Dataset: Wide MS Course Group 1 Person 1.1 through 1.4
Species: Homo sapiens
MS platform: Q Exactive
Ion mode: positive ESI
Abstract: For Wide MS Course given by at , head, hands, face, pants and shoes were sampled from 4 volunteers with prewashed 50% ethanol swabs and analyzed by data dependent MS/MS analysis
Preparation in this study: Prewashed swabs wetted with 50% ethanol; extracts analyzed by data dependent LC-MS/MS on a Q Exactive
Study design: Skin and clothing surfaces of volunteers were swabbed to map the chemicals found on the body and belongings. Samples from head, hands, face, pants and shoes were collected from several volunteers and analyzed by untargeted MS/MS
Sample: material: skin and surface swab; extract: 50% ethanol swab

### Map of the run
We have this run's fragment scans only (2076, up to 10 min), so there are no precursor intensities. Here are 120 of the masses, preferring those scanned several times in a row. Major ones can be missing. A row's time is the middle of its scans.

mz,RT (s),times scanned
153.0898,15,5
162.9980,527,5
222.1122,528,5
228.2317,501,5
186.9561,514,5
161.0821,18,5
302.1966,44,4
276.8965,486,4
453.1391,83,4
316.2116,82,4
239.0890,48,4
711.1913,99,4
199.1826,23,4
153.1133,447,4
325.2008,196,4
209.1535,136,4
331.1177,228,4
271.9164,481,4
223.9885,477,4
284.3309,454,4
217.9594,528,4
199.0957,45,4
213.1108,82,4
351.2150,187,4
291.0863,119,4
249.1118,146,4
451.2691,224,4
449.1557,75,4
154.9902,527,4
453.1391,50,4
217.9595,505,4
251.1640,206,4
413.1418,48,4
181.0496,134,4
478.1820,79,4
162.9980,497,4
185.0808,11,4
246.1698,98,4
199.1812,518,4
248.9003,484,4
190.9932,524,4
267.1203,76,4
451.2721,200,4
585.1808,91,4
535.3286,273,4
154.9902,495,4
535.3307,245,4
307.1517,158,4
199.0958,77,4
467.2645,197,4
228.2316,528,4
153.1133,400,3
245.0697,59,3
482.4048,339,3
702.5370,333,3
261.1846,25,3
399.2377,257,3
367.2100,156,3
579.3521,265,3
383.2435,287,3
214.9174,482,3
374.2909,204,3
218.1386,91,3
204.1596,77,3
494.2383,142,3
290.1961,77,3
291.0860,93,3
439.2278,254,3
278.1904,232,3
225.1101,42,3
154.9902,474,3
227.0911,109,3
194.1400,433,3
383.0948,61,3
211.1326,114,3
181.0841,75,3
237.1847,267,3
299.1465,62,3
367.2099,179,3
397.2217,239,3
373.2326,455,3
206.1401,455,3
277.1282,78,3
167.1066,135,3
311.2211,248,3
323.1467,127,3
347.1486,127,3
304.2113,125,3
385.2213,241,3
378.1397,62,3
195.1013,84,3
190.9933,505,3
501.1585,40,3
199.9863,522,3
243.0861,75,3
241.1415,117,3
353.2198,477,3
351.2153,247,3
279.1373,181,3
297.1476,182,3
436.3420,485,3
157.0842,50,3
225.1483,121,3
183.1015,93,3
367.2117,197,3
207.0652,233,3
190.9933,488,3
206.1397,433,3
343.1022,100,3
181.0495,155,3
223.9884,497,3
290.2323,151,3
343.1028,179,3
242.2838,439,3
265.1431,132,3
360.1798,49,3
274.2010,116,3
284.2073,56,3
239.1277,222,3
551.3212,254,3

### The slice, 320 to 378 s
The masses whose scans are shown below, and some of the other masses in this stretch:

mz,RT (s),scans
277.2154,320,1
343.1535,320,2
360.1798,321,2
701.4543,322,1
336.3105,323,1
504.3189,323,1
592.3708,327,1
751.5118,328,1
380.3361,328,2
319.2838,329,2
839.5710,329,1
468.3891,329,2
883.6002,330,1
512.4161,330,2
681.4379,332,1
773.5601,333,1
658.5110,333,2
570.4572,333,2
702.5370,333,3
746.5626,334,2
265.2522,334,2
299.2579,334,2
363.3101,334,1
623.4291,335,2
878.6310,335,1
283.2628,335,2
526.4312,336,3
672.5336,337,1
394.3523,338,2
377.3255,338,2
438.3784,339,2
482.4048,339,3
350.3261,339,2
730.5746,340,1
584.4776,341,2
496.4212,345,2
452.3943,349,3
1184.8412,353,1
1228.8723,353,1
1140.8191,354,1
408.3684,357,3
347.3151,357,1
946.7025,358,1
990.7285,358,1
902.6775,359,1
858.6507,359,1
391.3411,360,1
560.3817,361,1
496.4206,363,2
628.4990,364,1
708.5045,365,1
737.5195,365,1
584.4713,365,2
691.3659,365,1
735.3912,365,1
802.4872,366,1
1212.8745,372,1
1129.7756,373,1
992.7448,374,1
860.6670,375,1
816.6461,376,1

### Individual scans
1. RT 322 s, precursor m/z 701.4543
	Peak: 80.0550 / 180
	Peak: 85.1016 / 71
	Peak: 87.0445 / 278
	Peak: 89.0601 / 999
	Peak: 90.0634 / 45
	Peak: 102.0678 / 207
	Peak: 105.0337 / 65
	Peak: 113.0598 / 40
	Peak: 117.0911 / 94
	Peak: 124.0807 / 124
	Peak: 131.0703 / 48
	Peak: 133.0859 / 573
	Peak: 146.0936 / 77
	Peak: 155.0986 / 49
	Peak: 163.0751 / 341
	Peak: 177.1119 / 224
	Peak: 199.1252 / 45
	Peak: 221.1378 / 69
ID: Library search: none. No formula scored well. Small ions: 133.0859 C6H13O3+, 117.0911 C6H13O2+, 89.0601 C4H9O2+, 87.0445 C4H7O2+, 85.1016 C6H13+.

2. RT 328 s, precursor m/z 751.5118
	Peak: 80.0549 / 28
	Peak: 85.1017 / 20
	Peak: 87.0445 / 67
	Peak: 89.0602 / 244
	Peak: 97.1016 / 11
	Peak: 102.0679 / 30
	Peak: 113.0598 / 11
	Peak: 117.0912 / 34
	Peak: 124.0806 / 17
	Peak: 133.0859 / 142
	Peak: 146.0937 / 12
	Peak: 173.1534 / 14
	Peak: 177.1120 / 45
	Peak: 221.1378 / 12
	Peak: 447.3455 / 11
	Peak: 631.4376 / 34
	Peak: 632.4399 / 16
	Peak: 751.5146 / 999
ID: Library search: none. No formula scored well. Small ions: 133.0859 C6H13O3+, 117.0912 C6H13O2+, 89.0602 C4H9O2+, 87.0445 C4H7O2+, 85.1017 C6H13+.

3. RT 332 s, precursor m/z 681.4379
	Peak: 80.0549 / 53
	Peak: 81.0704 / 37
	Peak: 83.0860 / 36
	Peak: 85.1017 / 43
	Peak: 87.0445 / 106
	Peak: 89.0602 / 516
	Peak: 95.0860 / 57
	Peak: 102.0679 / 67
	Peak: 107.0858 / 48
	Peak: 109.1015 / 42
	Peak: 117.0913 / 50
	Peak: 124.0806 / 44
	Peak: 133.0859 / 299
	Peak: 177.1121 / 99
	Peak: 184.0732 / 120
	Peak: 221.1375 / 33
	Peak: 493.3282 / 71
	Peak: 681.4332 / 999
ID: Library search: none. No formula scored well. Small ions: 133.0859 C6H13O3+, 117.0913 C6H13O2+, 109.1015 C8H13+, 107.0858 C8H11+, 95.0860 C7H11+, 89.0602 C4H9O2+, 87.0445 C4H7O2+, 85.1017 C6H13+, 83.0860 C6H11+, 81.0704 C6H9+.

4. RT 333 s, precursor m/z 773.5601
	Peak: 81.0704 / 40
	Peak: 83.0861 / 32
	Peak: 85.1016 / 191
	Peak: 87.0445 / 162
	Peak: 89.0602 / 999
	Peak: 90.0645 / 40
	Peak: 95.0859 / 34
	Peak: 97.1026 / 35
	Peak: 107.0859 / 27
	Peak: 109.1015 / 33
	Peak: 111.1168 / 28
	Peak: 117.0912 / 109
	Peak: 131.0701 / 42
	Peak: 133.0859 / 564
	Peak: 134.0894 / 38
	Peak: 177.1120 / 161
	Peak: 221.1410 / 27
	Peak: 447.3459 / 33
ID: Tentative composition C39H81O14+. This ion alone may not settle the call. Confidence 0.55.
Fragment ions:
  177.1120 C8H17O4+
  133.0859 C6H13O3+
  131.0701 C6H11O3+
  117.0912 C6H13O2+
  89.0602 C4H9O2+
  87.0445 C4H7O2+
  85.1016 C6H13+
  81.0704 C6H9+

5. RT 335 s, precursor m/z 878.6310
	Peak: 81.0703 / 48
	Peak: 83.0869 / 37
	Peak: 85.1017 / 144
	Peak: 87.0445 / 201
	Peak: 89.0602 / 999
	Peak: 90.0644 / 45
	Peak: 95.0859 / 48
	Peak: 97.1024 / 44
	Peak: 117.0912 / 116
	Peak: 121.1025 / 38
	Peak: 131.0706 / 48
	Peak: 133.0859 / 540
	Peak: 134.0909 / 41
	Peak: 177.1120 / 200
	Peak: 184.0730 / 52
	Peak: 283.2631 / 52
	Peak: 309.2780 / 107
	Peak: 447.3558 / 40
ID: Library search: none. No formula scored well. Small ions: 133.0859 C6H13O3+, 117.0912 C6H13O2+, 89.0602 C4H9O2+, 87.0445 C4H7O2+, 85.1017 C6H13+.

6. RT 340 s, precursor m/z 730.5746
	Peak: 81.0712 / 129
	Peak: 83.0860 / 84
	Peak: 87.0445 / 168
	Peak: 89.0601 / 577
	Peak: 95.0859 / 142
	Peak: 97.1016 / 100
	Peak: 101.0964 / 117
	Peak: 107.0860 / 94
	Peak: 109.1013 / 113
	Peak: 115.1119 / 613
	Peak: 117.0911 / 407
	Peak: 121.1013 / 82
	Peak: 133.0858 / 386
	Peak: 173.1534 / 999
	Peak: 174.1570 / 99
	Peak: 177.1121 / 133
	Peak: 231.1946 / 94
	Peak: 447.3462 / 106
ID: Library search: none. No formula scored well. Small ions: 133.0858 C6H13O3+, 117.0911 C6H13O2+, 115.1119 C7H15O+, 109.1013 C8H13+, 107.0860 C8H11+, 101.0964 C6H13O+, 97.1016 C7H13+, 95.0859 C7H11+, 89.0601 C4H9O2+, 87.0445 C4H7O2+, 83.0860 C6H11+.

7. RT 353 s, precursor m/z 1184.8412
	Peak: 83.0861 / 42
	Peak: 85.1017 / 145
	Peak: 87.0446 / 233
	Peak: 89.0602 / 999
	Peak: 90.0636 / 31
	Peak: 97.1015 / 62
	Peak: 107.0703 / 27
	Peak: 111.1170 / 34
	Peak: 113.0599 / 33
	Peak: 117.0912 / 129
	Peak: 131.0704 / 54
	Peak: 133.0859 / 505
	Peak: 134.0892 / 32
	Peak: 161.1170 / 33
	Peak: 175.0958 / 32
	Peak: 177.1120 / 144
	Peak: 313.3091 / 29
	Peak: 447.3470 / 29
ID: C58H122NO22+; most likely C58H118O22 as [M+NH4]+. No structure assigned. Confidence 0.75.
Chance of each structure for C58H118O22 [M+NH4]+:
  CCCCCCCCCCCCCCCCOCCOCCOCCOCCOCCOCCOCCOCCOCCOCCOCCOCCOCCOCCOCCOCCOCCOCCOCCOCCOCCO, p=0.21
  something else, p=0.79
Fragment ions:
  177.1120 C8H17O4+
  133.0859 C6H13O3+
  131.0704 C6H11O3+
  117.0912 C6H13O2+
  97.1015 C7H13+
  89.0602 C4H9O2+
  87.0446 C4H7O2+
  85.1017 C6H13+
  83.0861 C6H11+

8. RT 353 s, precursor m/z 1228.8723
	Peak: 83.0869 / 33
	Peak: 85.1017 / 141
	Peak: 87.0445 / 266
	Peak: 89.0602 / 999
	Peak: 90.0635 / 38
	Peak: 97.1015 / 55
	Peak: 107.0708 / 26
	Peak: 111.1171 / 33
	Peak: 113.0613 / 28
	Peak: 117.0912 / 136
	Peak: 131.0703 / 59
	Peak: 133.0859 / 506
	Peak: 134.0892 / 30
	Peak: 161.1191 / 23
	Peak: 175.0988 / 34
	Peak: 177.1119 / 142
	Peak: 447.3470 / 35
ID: C60H126NO23+; most likely C60H122O23 as [M+NH4]+. No structure assigned. Confidence 0.75.
Chance of each structure for C60H122O23 [M+NH4]+:
  CCCCCCCCCCCCCCCCOCCOCCOCCOCCOCCOCCOCCOCCOCCOCCOCCOCCOCCOCCOCCOCCOCCOCCOCCOCCOCCOCCO, p=0.34
  CCCCCCCCCCCCCCC(C)OCCOCCOCCOCCOCCOCCOCCOCCOCCOCCOCCOCCOCCOCCOCCOCCOCCOCCOCCOCCOCCOCCO (in silico), p=0.03
  something else, p=0.63
Fragment ions:
  177.1119 C8H17O4+
  133.0859 C6H13O3+
  131.0703 C6H11O3+
  117.0912 C6H13O2+
  97.1015 C7H13+
  89.0602 C4H9O2+
  87.0445 C4H7O2+
  85.1017 C6H13+

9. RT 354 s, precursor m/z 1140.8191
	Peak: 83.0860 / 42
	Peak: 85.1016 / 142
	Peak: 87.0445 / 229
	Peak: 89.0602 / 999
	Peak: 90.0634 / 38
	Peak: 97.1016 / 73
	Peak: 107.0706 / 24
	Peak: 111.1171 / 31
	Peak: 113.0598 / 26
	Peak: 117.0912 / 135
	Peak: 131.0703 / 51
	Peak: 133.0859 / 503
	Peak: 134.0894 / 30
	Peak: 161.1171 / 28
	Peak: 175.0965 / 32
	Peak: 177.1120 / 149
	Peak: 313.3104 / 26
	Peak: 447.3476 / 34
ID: [M+NH4]+ of C56H114O21; a weak lead is Polyethylene glycol cetyl ether, CCCCCCCCCCCCCCCCOCCOCCOCCOCCOCCOCCOCCOCCOCCOCCOCCOCCOCCOCCOCCOCCOCCOCCOCCOCCO or something close to it. Confidence 0.51.
Chance of each structure for C56H114O21 [M+NH4]+:
  Polyethylene glycol cetyl ether, CCCCCCCCCCCCCCCCOCCOCCOCCOCCOCCOCCOCCOCCOCCOCCOCCOCCOCCOCCOCCOCCOCCOCCOCCOCCO, p=0.37
  something else, p=0.63
Fragment ions:
  177.1120 C8H17O4+
  133.0859 C6H13O3+
  131.0703 C6H11O3+
  117.0912 C6H13O2+
  97.1016 C7H13+
  89.0602 C4H9O2+
  87.0445 C4H7O2+
  85.1016 C6H13+
  83.0860 C6H11+

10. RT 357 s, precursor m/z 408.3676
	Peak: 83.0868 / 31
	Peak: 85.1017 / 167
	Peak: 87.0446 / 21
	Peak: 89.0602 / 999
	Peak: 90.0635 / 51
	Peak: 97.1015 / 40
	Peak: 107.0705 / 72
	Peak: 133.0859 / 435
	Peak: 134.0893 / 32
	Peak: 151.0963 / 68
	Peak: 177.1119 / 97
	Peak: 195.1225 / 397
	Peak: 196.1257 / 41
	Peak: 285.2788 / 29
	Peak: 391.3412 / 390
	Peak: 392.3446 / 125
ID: [M+NH4]+ of C22H46O5; a weak lead is 2-[2-[2-(2-tetradecoxyethoxy)ethoxy]ethoxy]ethanol, CCCCCCCCCCCCCCOCCOCCOCCOCCO or something close to it. Confidence 0.69.
Fragment ions:
  391.3412 C22H47O5+ (NH3 lost)
  195.1225 C8H19O5+
  151.0963 C6H15O4+
  107.0705 C4H11O3+
  97.1015 C7H13+
  85.1017 C6H13+

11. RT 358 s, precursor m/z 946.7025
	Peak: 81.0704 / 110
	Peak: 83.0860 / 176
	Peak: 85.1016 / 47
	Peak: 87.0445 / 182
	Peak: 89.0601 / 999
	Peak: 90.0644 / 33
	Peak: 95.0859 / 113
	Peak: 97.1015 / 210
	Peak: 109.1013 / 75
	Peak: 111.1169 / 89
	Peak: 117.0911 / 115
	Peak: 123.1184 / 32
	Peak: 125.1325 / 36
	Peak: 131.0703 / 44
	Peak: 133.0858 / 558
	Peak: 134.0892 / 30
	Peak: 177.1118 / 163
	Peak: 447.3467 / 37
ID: [M+NH4]+ of C48H96O16; a weak lead is CCCCCCCCC=CCCCCCCCCOCCOCCOCCOCCOCCOCCOCCOCCOCCOCCOCCOCCOCCOCCOCCO or something close to it. Confidence 0.51.
Chance of each structure for C48H96O16 [M+NH4]+:
  CCCCCCCCC=CCCCCCCCCOCCOCCOCCOCCOCCOCCOCCOCCOCCOCCOCCOCCOCCOCCOCCO, p=0.38
  something else, p=0.62
Fragment ions:
  177.1118 C8H17O4+
  133.0858 C6H13O3+
  131.0703 C6H11O3+
  117.0911 C6H13O2+
  111.1169 C8H15+
  109.1013 C8H13+
  97.1015 C7H13+
  95.0859 C7H11+
  89.0601 C4H9O2+
  87.0445 C4H7O2+
  85.1016 C6H13+
  83.0860 C6H11+
  81.0704 C6H9+

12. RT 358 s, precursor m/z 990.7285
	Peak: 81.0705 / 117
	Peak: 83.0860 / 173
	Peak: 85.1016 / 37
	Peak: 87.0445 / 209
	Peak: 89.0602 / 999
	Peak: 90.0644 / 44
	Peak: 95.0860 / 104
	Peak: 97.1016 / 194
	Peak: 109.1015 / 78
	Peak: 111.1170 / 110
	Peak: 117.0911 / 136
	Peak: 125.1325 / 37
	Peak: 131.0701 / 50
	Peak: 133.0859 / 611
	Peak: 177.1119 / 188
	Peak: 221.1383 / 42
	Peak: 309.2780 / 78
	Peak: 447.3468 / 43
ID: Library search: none. No formula scored well. Small ions: 133.0859 C6H13O3+, 117.0911 C6H13O2+, 111.1170 C8H15+, 109.1015 C8H13+, 97.1016 C7H13+, 95.0860 C7H11+, 89.0602 C4H9O2+, 87.0445 C4H7O2+, 83.0860 C6H11+, 81.0705 C6H9+.

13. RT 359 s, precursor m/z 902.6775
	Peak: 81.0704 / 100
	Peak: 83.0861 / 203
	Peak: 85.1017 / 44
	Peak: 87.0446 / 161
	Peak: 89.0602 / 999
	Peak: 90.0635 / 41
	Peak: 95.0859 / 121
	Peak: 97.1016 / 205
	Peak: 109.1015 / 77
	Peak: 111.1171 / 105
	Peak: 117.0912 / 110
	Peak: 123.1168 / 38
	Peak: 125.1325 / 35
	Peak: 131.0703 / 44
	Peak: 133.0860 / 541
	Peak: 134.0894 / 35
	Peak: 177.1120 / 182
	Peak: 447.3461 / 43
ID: C46H96NO15+; most likely C46H92O15 as [M+NH4]+. No structure assigned. Confidence 0.77.
Chance of each structure for C46H92O15 [M+NH4]+:
  CCCCCCCCC=CCCCCCCCCOCCOCCOCCOCCOCCOCCOCCOCCOCCOCCOCCOCCOCCOCCO (in silico), p=0.07
  CCCCCCCCCCCCCCCCCCCC(=O)OCCOCCOCCOCCOCCOCCOCCOCCOCCOCCOCCOCCOCCO, p=0.06
  something else, p=0.87
Fragment ions:
  447.3461 C28H47O4+
  177.1120 C8H17O4+
  133.0860 C6H13O3+
  131.0703 C6H11O3+
  117.0912 C6H13O2+
  111.1171 C8H15+
  109.1015 C8H13+
  97.1016 C7H13+
  95.0859 C7H11+
  89.0602 C4H9O2+
  87.0446 C4H7O2+
  85.1017 C6H13+
  83.0861 C6H11+
  81.0704 C6H9+

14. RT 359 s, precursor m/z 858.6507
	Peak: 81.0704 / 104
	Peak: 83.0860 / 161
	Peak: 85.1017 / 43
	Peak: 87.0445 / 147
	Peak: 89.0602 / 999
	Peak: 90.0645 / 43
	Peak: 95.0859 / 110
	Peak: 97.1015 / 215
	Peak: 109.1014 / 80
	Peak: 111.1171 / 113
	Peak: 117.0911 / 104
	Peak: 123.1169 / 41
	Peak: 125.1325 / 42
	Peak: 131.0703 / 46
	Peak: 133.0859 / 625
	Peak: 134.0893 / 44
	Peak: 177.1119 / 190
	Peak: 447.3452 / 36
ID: C44H92NO14+; most likely C44H88O14 as [M+NH4]+. No structure assigned. Confidence 0.90.
Chance of each structure for C44H88O14 [M+NH4]+:
  CCCCCCCCC=CCCCCCCCCOCCOCCOCCOCCOCCOCCOCCOCCOCCOCCOCCOCCOCCO (in silico), p=0.14
  something else, p=0.86
Fragment ions:
  177.1119 C8H17O4+
  133.0859 C6H13O3+
  131.0703 C6H11O3+
  125.1325 C9H17+
  123.1169 C9H15+
  117.0911 C6H13O2+
  111.1171 C8H15+
  109.1014 C8H13+
  97.1015 C7H13+
  95.0859 C7H11+
  89.0602 C4H9O2+
  87.0445 C4H7O2+
  85.1017 C6H13+
  83.0860 C6H11+
  81.0704 C6H9+

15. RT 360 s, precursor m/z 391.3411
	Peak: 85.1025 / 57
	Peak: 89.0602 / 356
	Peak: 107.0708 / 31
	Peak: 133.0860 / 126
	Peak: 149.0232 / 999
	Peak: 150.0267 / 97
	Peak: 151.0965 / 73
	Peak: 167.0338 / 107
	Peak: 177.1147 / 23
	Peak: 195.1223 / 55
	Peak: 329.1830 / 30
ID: Elutes with scan 10, and the two masses fit one molecule, C22H46O5, as [M+NH4]+ there and [M+H]+ here. The ion is then C22H47O5+.

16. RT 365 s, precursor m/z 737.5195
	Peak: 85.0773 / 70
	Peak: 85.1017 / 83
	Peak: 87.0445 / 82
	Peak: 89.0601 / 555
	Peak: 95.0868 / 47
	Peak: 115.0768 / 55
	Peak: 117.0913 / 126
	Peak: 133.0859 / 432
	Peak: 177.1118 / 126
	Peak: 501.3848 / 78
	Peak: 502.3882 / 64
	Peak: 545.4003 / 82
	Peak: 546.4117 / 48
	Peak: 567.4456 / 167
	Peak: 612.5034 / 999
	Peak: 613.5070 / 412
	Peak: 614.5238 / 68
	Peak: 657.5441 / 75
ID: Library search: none. No formula scored well. Small ions: 133.0859 C6H13O3+, 117.0913 C6H13O2+, 89.0601 C4H9O2+, 87.0445 C4H7O2+, 85.1017 C6H13+.

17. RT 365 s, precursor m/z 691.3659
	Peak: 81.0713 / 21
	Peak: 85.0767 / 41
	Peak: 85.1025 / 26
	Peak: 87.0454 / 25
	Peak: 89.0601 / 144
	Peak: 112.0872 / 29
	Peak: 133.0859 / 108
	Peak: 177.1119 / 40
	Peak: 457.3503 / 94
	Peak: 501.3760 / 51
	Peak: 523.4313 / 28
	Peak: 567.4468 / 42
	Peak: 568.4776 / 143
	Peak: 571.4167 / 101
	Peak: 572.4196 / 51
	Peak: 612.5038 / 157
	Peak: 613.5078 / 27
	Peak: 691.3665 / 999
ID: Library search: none. No formula scored well. Small ions: 133.0859 C6H13O3+, 89.0601 C4H9O2+, 85.0767 C4H9N2+.

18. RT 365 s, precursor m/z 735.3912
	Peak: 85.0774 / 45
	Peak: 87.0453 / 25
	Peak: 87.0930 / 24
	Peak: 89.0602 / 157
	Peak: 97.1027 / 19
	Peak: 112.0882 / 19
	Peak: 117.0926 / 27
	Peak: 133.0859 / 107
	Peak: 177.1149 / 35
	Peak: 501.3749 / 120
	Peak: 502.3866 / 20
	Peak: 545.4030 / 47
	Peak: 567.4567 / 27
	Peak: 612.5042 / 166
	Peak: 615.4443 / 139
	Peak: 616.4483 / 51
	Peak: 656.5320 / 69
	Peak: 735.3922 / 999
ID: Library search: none. No formula scored well. Small ions: 133.0859 C6H13O3+, 89.0602 C4H9O2+.

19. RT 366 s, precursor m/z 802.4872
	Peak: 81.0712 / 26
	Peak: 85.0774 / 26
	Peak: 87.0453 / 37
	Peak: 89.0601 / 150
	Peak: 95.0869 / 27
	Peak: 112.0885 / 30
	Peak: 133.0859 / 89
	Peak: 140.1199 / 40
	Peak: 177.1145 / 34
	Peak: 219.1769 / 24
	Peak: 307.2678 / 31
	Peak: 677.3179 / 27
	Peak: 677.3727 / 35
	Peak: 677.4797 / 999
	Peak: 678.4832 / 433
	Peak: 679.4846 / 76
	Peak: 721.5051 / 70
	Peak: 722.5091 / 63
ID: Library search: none. No formula scored well. Small ions: 133.0859 C6H13O3+, 89.0601 C4H9O2+.

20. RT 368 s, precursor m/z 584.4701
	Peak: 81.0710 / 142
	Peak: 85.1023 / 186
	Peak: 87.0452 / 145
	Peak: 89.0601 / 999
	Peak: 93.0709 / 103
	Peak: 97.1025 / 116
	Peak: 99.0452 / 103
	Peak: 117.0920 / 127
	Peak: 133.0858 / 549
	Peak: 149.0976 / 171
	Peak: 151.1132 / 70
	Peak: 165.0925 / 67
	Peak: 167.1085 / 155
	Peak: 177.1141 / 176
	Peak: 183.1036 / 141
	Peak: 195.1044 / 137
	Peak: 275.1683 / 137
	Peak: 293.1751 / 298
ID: Tentative composition C34H66NO4S+. Confidence 0.57.
Fragment ions:
  293.1751 C17H25O4+
  275.1683 C14H27O3S+
  195.1044 C8H19O3S+
  183.1036 C13H13N+•
  117.0920 C6H13O2+

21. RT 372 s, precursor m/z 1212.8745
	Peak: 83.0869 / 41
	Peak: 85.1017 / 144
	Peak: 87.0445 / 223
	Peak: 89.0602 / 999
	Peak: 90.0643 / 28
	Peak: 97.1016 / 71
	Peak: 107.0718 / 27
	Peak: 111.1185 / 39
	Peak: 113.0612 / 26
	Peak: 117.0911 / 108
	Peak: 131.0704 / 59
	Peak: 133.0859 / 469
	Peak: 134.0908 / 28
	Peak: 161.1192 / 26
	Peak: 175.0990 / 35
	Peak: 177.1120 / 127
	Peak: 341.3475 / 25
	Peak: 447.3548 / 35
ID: C60H126NO22+; most likely C60H122O22 as [M+NH4]+. No structure assigned. Confidence 0.81.
Chance of each structure for C60H122O22 [M+NH4]+:
  CCCCCCCCCCCCCCCCCCOCCOCCOCCOCCOCCOCCOCCOCCOCCOCCOCCOCCOCCOCCOCCOCCOCCOCCOCCOCCOCCO, p=0.42
  something else, p=0.58
Fragment ions:
  177.1120 C8H17O4+
  133.0859 C6H13O3+
  131.0704 C6H11O3+
  117.0911 C6H13O2+
  97.1016 C7H13+
  89.0602 C4H9O2+
  87.0445 C4H7O2+
  85.1017 C6H13+

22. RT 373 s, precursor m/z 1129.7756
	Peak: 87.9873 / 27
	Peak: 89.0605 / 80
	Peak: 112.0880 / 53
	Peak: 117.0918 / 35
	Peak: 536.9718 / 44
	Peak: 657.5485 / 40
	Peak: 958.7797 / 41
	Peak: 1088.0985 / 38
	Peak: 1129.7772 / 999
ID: Tentative composition C56H114NaO20+. This ion alone may not settle the call.

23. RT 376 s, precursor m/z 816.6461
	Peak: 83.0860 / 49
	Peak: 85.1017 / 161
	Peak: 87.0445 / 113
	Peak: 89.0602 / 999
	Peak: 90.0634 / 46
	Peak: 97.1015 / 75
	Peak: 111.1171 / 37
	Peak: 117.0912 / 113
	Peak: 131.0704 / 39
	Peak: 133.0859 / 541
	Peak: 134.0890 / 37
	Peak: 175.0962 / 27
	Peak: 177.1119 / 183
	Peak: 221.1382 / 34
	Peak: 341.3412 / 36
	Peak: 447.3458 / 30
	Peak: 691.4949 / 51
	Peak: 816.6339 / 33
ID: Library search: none. No formula scored well. Small ions: 133.0859 C6H13O3+, 117.0912 C6H13O2+, 97.1015 C7H13+, 89.0602 C4H9O2+, 87.0445 C4H7O2+, 85.1017 C6H13+.

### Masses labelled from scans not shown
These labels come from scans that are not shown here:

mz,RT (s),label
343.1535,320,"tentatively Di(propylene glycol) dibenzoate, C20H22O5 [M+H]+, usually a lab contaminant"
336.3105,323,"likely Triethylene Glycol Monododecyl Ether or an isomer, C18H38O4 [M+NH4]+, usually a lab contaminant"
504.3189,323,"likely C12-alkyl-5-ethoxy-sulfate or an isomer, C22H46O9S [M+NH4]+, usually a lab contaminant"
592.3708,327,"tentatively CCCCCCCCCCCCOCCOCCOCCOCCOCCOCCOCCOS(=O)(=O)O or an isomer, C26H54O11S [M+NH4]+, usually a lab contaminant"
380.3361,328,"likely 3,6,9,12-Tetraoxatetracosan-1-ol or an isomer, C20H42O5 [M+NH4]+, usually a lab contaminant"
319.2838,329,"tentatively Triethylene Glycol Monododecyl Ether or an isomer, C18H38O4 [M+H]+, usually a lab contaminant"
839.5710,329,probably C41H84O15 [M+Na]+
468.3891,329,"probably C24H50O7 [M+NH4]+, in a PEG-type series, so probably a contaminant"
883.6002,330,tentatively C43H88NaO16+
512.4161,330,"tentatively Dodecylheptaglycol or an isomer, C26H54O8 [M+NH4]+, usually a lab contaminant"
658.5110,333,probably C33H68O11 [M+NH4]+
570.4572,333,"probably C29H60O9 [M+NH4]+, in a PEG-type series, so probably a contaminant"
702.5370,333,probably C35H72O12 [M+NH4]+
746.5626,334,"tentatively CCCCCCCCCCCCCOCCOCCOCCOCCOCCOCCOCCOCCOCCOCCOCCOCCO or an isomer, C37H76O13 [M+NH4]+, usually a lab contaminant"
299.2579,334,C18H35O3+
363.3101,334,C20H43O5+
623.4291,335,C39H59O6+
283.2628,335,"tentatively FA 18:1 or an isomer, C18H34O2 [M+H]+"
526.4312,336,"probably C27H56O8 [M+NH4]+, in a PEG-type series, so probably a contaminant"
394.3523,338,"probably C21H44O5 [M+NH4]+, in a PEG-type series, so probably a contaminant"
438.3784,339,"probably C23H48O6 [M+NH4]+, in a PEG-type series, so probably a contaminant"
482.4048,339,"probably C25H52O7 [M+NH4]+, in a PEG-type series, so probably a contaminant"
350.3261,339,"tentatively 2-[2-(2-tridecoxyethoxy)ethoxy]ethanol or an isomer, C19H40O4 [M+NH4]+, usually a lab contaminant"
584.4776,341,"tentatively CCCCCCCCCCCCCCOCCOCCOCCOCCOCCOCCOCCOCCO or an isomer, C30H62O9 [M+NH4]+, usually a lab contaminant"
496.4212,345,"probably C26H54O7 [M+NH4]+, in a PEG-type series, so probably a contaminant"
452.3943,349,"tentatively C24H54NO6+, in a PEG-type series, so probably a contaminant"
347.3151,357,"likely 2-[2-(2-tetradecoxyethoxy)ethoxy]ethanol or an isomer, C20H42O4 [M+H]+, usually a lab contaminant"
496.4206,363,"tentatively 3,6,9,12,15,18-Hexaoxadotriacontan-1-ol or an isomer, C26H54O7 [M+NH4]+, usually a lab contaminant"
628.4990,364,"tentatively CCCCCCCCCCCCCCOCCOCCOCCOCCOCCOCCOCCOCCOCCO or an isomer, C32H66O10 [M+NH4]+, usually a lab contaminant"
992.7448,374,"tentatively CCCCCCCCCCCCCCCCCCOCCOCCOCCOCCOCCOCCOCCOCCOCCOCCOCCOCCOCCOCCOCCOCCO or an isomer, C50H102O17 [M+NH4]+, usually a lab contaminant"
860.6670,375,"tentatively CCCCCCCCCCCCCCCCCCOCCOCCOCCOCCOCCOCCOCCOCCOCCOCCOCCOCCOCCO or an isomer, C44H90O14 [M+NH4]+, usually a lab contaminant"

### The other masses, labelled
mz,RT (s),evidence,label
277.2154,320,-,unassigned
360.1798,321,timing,"probably [M+NH4]+ of the molecule that gives 343.1535 (tentatively Di(propylene glycol) dibenzoate), usually a lab contaminant"
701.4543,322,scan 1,unassigned
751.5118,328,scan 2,unassigned
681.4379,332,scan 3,unassigned
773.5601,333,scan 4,tentatively C39H81O14+
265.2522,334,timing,probably [M+H-H2O]+ of the molecule that gives 283.2628 (tentatively FA 18:1 or an isomer)
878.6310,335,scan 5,unassigned
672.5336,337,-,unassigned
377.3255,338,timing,"probably [M+H]+ of the molecule that gives 394.3523 (C21H44O5), in a PEG-type series, so probably a contaminant"
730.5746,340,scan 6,unassigned
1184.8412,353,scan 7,probably C58H118O22 [M+NH4]+
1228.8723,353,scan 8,probably C60H122O23 [M+NH4]+
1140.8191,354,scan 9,"tentatively Polyethylene glycol cetyl ether or an isomer, C56H114O21 [M+NH4]+, usually a lab contaminant"
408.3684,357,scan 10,"tentatively 2-[2-[2-(2-tetradecoxyethoxy)ethoxy]ethoxy]ethanol or an isomer, C22H46O5 [M+NH4]+, usually a lab contaminant"
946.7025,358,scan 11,"tentatively CCCCCCCCC=CCCCCCCCCOCCOCCOCCOCCOCCOCCOCCOCCOCCOCCOCCOCCOCCOCCOCCO or an isomer, C48H96O16 [M+NH4]+, usually a lab contaminant"
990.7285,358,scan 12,unassigned
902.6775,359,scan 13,probably C46H92O15 [M+NH4]+
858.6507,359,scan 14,probably C44H88O14 [M+NH4]+
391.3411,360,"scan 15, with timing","probably [M+H]+ of the molecule that gives 408.3684 (C22H46O5), usually a lab contaminant"
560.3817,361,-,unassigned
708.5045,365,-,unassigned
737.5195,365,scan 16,unassigned
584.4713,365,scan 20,"tentatively C34H66NO4S+, in a PEG-type series, so probably a contaminant"
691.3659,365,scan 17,unassigned
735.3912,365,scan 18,unassigned
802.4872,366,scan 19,unassigned
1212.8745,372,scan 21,probably C60H122O22 [M+NH4]+
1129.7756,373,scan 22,tentatively C56H114NaO20+
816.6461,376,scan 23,unassigned

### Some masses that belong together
- At 320 s, 2 masses probably come from one molecule, tentatively Di(propylene glycol) dibenzoate (C20H22O5), usually a lab contaminant: 343.1535 [M+H]+ and 360.1798 [M+NH4]+.
- At 335 s, 2 masses probably come from one molecule, tentatively FA 18:1 or an isomer (C18H34O2): 283.2628 [M+H]+ and 265.2522 [M+H-H2O]+.
- At 338 s, 2 masses probably come from one molecule, C21H44O5, in a PEG-type series, so probably a contaminant: 394.3523 [M+NH4]+ and 377.3255 [M+H]+.
- At 357 s, 2 masses probably come from one molecule, tentatively 2-[2-[2-(2-tetradecoxyethoxy)ethoxy]ethoxy]ethanol or an isomer (C22H46O5), usually a lab contaminant: 408.3684 [M+NH4]+ and 391.3411 [M+H]+.